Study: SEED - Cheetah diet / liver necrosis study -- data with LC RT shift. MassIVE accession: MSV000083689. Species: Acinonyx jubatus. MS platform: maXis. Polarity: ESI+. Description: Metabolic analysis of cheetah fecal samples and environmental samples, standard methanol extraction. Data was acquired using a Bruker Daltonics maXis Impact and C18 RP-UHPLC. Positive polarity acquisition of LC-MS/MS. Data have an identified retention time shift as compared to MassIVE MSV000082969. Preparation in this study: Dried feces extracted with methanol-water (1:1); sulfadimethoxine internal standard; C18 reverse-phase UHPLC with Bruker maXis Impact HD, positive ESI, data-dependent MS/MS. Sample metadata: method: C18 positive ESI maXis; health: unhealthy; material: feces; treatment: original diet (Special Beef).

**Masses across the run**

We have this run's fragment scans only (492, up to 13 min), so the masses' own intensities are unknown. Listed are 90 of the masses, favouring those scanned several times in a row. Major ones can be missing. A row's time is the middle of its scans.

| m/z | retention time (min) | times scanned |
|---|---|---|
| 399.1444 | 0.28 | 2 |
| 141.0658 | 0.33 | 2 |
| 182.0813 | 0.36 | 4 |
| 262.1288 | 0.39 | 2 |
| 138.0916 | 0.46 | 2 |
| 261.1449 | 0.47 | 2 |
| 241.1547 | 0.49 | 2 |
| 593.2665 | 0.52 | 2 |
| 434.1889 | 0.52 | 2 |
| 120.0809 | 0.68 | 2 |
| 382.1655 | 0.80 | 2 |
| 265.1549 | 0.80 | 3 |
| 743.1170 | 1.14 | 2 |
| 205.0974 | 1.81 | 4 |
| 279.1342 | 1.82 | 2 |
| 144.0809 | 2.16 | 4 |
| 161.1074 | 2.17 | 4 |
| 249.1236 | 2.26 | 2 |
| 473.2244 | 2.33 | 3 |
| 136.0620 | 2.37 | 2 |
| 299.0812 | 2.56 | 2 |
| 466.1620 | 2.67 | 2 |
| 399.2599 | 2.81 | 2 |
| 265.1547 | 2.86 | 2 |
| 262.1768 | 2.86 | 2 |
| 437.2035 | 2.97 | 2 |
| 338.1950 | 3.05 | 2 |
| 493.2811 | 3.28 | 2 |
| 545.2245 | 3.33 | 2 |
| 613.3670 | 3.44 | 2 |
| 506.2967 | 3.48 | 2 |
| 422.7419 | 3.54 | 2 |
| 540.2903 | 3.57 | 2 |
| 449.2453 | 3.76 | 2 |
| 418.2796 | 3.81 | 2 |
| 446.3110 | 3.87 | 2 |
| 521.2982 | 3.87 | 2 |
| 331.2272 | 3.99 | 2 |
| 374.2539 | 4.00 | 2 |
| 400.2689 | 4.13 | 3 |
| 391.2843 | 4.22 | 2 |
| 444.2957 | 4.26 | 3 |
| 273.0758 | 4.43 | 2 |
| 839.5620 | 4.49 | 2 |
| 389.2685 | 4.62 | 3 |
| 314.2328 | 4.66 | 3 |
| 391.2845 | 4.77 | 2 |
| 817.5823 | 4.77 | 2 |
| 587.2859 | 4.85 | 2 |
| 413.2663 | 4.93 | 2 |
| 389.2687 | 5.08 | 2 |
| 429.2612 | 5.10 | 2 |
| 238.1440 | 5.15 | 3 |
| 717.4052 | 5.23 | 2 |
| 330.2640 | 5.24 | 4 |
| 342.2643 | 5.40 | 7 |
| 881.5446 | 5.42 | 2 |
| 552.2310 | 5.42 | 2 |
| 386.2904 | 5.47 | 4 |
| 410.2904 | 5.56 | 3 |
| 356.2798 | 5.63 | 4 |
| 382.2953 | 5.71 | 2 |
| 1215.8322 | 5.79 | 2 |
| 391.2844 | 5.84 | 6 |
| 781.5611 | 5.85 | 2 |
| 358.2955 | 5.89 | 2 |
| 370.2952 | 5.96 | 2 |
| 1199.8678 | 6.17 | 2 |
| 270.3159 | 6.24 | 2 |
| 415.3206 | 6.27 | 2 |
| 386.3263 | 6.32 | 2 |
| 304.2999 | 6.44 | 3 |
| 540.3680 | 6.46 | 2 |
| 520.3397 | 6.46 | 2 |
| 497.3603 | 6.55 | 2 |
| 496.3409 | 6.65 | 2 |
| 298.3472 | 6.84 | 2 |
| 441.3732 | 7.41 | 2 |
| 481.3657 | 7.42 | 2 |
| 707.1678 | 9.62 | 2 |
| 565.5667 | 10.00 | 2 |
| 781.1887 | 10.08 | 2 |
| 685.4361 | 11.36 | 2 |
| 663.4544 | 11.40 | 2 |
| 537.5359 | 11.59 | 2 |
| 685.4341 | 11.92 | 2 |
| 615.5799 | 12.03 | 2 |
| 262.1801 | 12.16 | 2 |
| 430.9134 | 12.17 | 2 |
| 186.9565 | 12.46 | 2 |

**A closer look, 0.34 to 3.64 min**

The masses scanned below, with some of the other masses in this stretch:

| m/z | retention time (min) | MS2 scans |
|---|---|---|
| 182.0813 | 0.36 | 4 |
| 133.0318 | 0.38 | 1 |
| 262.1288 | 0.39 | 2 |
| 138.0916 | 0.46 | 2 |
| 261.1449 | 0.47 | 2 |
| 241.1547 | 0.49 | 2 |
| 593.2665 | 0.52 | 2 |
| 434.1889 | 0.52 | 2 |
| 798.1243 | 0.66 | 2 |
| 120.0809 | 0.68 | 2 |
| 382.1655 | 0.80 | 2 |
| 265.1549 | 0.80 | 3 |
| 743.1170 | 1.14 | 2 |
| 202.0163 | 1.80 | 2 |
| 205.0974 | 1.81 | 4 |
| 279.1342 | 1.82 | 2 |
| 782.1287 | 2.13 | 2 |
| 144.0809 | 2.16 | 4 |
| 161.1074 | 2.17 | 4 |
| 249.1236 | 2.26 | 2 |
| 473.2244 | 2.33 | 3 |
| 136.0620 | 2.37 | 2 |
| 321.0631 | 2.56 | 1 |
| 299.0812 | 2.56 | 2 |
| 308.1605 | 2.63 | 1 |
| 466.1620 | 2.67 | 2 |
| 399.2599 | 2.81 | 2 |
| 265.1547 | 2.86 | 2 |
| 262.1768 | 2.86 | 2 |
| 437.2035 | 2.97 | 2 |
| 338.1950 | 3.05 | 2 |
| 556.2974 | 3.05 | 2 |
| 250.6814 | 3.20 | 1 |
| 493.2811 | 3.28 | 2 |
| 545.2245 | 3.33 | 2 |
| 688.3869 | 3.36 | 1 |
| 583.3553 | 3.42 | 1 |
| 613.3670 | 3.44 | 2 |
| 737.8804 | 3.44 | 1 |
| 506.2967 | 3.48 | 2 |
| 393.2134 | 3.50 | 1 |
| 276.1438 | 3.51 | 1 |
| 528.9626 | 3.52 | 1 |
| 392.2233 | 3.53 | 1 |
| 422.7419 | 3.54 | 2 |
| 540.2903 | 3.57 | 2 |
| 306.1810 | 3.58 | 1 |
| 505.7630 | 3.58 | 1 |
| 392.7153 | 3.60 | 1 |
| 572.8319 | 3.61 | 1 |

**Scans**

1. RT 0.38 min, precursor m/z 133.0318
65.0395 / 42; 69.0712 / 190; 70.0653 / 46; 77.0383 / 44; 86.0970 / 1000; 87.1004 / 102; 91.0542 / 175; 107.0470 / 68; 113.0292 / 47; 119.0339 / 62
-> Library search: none. No confident formula.

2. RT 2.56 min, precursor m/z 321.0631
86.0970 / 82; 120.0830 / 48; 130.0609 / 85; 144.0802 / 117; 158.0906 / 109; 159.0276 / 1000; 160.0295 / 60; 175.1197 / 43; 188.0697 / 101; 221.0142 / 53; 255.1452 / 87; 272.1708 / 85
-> [M+Na]+ of C11H14N4O4S; a weak lead is 5'-Methylthioinosine, CSCC1OC(n2cnc3c(=O)[nH]cnc32)C(O)C1O or something close to it.
Ranked candidates for C11H14N4O4S [M+Na]+: 5'-Methylthioinosine, CSCC1OC(n2cnc3c(=O)[nH]cnc32)C(O)C1O, p=0.10; none of these, p=0.90
Assigned peaks: 188.0697 C9H8N4O+•; 159.0276 C5H4N4NaO+; 144.0802 C10H10N+; 130.0609 C4H8N3O2+; 86.0970 C5H12N+

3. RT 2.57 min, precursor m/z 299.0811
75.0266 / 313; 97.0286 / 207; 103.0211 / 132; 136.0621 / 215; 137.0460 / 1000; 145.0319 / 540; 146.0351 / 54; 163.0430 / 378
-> Appears at about the same time as scan 2, and the two masses fit one molecule, C11H14N4O4S, as [M+Na]+ there and [M+H]+ here. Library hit: 5'-Methylthioinosine; C11H14N4O4S; [M+H]+; CSCC1OC(n2cnc3c(=O)[nH]cnc32)C(O)C1O. Class: Nucleosides, nucleotides, and analogues / 5-deoxyribonucleosides.
Assigned peaks: 163.0430 C6H11O3S+ (*C1OC(CSC)C(O)C1O); 145.0319 C6H9O2S+; 137.0460 C5H5N4O+ (*n1cnc2c(=O)[nH]cnc21); 103.0211 C4H7OS+; 97.0286 C5H5O2+; 75.0266 C3H7S+

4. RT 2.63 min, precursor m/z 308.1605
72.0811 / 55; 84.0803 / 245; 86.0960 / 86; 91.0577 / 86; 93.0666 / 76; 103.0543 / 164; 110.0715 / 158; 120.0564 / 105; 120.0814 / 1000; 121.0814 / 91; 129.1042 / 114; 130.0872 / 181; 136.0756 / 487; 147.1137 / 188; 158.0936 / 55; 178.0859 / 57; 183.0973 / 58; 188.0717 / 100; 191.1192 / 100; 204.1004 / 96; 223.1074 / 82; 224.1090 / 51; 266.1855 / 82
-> Likely formula C15H21N3O4 ([M+H]+, ion C15H22N3O4+).
Ranked candidates for C15H21N3O4 [M+H]+: Phe-Ala-Ala, CC(NC(=O)C(C)NC(=O)C(N)Cc1ccccc1)C(=O)O, p=0.29; H-Ala-Phe-Ala-OH, CC(N)C(=O)NC(Cc1ccccc1)C(=O)NC(C)C(=O)O, p=0.11; none of these, p=0.60
Assigned peaks: 223.1074 C11H15N2O3+ loss of C4H7NO; 188.0717 C11H10NO2+; 178.0859 C10H12NO2+; 147.1137 C6H15N2O2+; 136.0756 C8H10NO+; 130.0872 C6H12NO2+; 120.0814 C8H10N+; 120.0564 C6H6N3+; 110.0715 C5H8N3+; 103.0543 C8H7+; 93.0666 C2H9N2O2+; 86.0960 C5H12N+; 84.0803 C5H10N+; 72.0811 C4H10N+

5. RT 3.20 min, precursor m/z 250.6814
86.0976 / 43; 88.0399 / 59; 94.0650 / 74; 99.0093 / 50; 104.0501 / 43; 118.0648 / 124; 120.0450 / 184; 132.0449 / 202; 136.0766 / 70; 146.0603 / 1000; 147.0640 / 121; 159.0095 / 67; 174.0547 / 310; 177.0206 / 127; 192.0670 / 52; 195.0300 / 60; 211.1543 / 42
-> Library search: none. No confident formula.

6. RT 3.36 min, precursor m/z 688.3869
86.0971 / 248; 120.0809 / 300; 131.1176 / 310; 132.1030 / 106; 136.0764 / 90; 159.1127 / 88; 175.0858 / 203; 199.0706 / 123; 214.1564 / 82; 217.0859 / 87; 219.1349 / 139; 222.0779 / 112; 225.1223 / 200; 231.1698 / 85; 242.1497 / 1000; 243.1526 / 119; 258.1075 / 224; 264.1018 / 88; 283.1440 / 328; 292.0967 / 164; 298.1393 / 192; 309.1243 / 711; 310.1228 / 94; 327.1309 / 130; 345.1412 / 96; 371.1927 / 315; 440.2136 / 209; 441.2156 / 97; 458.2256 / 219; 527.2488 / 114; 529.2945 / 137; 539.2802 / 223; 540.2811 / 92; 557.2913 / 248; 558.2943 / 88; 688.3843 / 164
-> Ion formula probably C30H54N7O11+.
Assigned peaks: 688.3843 C30H54N7O11+ precursor; 539.2802 C21H41N5O11+•; 458.2256 C19H32N5O8+; 345.1412 C13H21N4O7+; 327.1309 C13H19N4O6+; 310.1228 C22H16NO+; 309.1243 C18H17N2O3+; 298.1393 C13H20N3O5+; 292.0967 C18H14NO3+; 283.1440 C17H19N2O2+; 264.1018 C17H14NO2+; 258.1075 C8H14N6O4+•; 242.1497 C11H20N3O3+; 231.1698 C11H23N2O3+; 225.1223 C9H15N5O2+•; 222.0779 C12H8N5+; 217.0859 C13H13O3+; 159.1127 C7H15N2O2+; 136.0764 C8H10NO+; 132.1030 C6H14NO2+; 131.1176 C6H15N2O+; 120.0809 C8H10N+; 86.0971 C5H12N+

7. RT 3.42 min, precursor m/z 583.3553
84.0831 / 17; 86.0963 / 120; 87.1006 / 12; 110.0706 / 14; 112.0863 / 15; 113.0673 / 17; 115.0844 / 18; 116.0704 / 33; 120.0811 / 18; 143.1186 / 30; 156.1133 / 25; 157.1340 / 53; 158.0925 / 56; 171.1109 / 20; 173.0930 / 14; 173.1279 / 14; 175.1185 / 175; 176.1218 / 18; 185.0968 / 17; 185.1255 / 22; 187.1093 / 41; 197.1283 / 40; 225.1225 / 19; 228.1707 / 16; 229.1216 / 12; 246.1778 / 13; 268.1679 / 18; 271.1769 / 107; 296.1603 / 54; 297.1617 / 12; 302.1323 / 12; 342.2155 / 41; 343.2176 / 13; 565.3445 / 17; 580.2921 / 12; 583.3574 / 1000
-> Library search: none. No confident formula. By mass alone: 158.0925 C6H12N3O2+, 157.1340 C8H17N2O+, 156.1133 C7H14N3O+, 143.1186 C7H15N2O+, 120.0811 C8H10N+, 116.0704 C5H10NO2+, 86.0963 C5H12N+.

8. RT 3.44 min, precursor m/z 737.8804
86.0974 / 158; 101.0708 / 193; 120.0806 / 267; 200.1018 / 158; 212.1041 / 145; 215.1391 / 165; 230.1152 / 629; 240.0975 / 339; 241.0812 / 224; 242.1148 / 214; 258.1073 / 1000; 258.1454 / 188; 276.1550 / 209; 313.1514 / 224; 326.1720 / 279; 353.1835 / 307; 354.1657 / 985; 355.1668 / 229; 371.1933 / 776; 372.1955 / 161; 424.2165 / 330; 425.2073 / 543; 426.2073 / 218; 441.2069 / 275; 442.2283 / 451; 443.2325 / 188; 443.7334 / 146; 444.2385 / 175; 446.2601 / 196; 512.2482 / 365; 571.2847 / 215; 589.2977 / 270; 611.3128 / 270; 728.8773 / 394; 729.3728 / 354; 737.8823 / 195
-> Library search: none. No confident formula. By mass alone: 120.0806 C8H10N+, 101.0708 C4H9N2O+.

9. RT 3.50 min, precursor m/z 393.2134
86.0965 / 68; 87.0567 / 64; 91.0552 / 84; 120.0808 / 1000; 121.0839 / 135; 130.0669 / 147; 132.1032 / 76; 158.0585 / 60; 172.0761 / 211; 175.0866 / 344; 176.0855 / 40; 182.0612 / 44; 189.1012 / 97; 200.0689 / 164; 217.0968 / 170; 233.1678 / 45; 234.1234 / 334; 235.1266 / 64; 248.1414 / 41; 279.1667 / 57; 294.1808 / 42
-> [M+H]+ of C19H28N4O5; a weak lead is Asn-Phe-Leu, CC(C)CC(NC(=O)C(Cc1ccccc1)NC(=O)C(N)CC(N)=O)C(=O)O or something close to it.
Ranked candidates for C19H28N4O5 [M+H]+: Asn-Phe-Leu, CC(C)CC(NC(=O)C(Cc1ccccc1)NC(=O)C(N)CC(N)=O)C(=O)O, p=0.32; Asn-Phe-Ile, CCC(C)C(NC(=O)C(Cc1ccccc1)NC(=O)C(N)CC(N)=O)C(=O)O, p=0.09; none of these, p=0.59
Assigned peaks: 294.1808 C15H24N3O3+ loss of C4H5NO2; 279.1667 C10H23N4O5+; 234.1234 C12H16N3O2+; 217.0968 C12H13N2O2+; 182.0612 C12H8NO+; 175.0866 C10H11N2O+; 172.0761 C11H10NO+; 120.0808 C8H10N+; 91.0552 C7H7+; 86.0965 C5H12N+

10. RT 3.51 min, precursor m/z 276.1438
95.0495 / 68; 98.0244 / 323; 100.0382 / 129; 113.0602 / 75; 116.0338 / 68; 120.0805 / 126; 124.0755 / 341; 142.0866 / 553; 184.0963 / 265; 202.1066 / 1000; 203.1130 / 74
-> Likely formula C12H21NO6 ([M+H]+, ion C12H22NO6+).
Ranked candidates for C12H21NO6 [M+H]+: CCC(=O)OCC(C)(C)C(O)C(=O)NCCC(=O)O (in silico), p=0.20; CCC(=O)OC(=O)CCNC(=O)C(O)C(C)(C)CO, p=0.05; none of these, p=0.75
Assigned peaks: 184.0963 C9H14NO3+ loss of C3H8O3; 142.0866 C7H12NO2+; 124.0755 C7H10NO+; 120.0805 C8H10N+; 116.0338 C4H6NO3+; 113.0602 C6H9O2+; 98.0244 C4H4NO2+; 95.0495 C6H7O+

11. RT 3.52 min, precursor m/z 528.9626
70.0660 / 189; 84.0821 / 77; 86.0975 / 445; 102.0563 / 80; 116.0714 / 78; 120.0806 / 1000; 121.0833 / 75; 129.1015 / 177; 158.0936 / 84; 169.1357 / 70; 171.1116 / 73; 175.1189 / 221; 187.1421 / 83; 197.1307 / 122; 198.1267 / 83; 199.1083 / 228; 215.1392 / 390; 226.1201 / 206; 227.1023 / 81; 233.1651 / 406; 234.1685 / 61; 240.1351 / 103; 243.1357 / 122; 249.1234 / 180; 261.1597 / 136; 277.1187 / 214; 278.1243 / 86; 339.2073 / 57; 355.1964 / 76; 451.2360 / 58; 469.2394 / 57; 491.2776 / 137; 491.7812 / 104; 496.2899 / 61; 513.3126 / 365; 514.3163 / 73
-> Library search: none. No confident formula. By mass alone: 120.0806 C8H10N+.

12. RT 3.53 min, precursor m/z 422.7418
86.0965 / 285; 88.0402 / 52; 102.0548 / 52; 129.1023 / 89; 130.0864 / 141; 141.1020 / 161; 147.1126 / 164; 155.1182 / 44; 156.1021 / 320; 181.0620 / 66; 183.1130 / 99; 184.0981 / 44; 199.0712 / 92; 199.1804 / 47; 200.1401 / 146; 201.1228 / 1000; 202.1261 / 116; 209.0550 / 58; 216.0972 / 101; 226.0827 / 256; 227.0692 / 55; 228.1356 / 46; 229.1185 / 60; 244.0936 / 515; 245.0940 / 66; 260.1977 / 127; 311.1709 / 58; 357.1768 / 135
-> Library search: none. No confident formula. By mass alone: 156.1021 C8H14NO2+, 147.1126 C6H15N2O2+, 130.0864 C6H12NO2+, 129.1023 C6H13N2O+, 102.0548 C4H8NO2+, 86.0965 C5H12N+.

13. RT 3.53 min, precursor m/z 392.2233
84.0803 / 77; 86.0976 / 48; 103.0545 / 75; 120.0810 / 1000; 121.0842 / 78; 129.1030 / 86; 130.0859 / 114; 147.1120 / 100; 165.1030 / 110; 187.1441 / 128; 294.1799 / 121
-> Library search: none. No confident formula. By mass alone: 165.1030 C9H13N2O+, 129.1030 C6H13N2O+, 120.0810 C8H10N+, 103.0545 C8H7+, 84.0803 C5H10N+.

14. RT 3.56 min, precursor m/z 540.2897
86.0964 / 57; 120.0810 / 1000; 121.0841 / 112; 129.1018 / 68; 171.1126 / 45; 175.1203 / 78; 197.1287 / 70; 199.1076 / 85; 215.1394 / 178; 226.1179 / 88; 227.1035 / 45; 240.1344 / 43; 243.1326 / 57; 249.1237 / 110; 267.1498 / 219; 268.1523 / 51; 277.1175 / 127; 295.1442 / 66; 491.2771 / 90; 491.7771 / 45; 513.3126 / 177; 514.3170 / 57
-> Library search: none. No confident formula. By mass alone: 120.0810 C8H10N+, 86.0964 C5H12N+.

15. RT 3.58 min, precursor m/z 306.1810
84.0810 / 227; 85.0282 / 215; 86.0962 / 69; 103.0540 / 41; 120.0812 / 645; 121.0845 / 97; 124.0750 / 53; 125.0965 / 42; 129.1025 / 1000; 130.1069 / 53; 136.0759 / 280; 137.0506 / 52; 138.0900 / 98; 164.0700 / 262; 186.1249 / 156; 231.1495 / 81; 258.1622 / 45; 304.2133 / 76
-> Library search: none. Formula candidates: C16H24N3O3+, score 0.70. Assuming C16H24N3O3+: assigned product ions: 231.1495 C14H19N2O+, 164.0700 C9H10NO2+, 136.0759 C8H10NO+, 129.1025 C6H13N2O+, 125.0965 C8H13O+, 124.0750 C7H10NO+, 120.0812 C8H10N+, 103.0540 C8H7+, 86.0962 C5H12N+, 85.0282 C4H5O2+, 84.0810 C5H10N+.

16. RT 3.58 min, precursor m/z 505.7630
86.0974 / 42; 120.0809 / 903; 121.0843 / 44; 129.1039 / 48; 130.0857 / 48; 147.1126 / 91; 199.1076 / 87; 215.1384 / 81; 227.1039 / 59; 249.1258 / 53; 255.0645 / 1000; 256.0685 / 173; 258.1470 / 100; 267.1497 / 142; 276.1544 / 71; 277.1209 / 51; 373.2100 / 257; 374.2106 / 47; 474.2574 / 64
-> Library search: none. No confident formula. By mass alone: 147.1126 C6H15N2O2+, 120.0809 C8H10N+.

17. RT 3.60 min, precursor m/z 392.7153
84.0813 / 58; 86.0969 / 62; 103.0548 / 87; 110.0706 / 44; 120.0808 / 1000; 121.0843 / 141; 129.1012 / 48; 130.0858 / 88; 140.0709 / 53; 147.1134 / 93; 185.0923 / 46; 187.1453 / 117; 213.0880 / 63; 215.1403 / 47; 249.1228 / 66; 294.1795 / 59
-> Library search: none. No confident formula. By mass alone: 147.1134 C6H15N2O2+, 140.0709 C7H10NO2+, 120.0808 C8H10N+, 103.0548 C8H7+, 86.0969 C5H12N+, 84.0813 C5H10N+.

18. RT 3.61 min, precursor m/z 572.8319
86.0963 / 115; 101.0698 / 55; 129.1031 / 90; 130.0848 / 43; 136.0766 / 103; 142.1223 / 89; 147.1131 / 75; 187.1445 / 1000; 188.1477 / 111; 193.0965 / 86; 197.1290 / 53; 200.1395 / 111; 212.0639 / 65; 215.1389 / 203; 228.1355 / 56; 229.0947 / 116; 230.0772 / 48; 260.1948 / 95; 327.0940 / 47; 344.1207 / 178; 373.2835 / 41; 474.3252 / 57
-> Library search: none. No confident formula. By mass alone: 147.1131 C6H15N2O2+, 86.0963 C5H12N+.

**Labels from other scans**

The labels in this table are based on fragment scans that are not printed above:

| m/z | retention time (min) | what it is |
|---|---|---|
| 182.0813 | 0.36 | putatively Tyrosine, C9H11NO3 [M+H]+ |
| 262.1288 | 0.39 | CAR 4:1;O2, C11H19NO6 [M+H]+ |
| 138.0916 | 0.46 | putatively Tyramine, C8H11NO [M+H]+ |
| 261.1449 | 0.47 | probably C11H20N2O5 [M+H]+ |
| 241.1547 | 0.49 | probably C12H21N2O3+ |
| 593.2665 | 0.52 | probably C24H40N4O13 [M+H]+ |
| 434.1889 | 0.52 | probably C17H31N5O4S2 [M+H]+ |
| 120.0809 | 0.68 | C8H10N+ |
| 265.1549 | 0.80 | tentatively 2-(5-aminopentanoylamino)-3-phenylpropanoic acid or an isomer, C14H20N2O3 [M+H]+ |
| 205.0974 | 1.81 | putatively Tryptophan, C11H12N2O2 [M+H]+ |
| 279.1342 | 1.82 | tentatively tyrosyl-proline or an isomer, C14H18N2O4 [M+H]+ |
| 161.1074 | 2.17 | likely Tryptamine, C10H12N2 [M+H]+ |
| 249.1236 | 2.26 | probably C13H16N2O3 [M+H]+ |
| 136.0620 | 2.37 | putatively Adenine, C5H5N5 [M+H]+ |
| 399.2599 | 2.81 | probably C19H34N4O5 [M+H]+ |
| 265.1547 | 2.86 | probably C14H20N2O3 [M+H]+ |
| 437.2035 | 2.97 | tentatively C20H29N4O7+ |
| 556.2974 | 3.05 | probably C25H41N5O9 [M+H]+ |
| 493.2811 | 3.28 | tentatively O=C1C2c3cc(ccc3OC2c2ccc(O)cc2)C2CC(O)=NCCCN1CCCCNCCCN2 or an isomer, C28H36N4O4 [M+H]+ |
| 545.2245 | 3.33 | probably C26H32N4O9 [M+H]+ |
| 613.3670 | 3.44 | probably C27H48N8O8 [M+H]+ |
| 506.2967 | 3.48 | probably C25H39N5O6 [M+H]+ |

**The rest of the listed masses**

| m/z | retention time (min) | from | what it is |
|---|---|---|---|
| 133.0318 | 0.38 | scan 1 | unassigned |
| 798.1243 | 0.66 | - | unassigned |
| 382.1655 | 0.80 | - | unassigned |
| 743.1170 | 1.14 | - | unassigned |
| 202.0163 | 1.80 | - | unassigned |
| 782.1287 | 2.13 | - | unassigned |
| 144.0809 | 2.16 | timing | probably [M+H-NH3]+ of the molecule that gives 161.1074 (likely Tryptamine) |
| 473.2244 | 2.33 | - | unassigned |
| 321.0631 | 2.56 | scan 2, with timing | probably [M+Na]+ of the molecule that gives 299.0812 (putatively 5'-Methylthioinosine) |
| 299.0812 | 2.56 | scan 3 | putatively 5'-Methylthioinosine, C11H14N4O4S [M+H]+ |
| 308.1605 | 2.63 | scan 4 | probably C15H21N3O4 [M+H]+ |
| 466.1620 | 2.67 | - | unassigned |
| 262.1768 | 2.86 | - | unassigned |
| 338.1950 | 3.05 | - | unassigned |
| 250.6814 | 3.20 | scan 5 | unassigned |
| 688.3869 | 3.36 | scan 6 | tentatively C30H54N7O11+ |
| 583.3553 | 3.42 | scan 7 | unassigned |
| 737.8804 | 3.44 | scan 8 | unassigned |
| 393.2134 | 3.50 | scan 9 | tentatively Asn-Phe-Leu or an isomer, C19H28N4O5 [M+H]+ |
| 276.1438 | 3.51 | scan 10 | probably C12H21NO6 [M+H]+ |
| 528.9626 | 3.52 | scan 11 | unassigned |
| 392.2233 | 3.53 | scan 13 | unassigned |
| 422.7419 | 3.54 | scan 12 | unassigned |
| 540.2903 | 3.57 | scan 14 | unassigned |
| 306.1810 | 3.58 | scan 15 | unassigned |
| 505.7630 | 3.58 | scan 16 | unassigned |
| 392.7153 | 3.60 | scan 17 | unassigned |
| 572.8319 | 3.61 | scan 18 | unassigned |

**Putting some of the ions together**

- At 2.17 min, 2 masses probably come from one molecule, likely Tryptamine (C10H12N2): 161.1074 [M+H]+ and 144.0809 [M+H-NH3]+.
- At 2.56 min, 2 masses probably come from one molecule, putatively 5'-Methylthioinosine (C11H14N4O4S): 299.0812 [M+H]+ and 321.0631 [M+Na]+.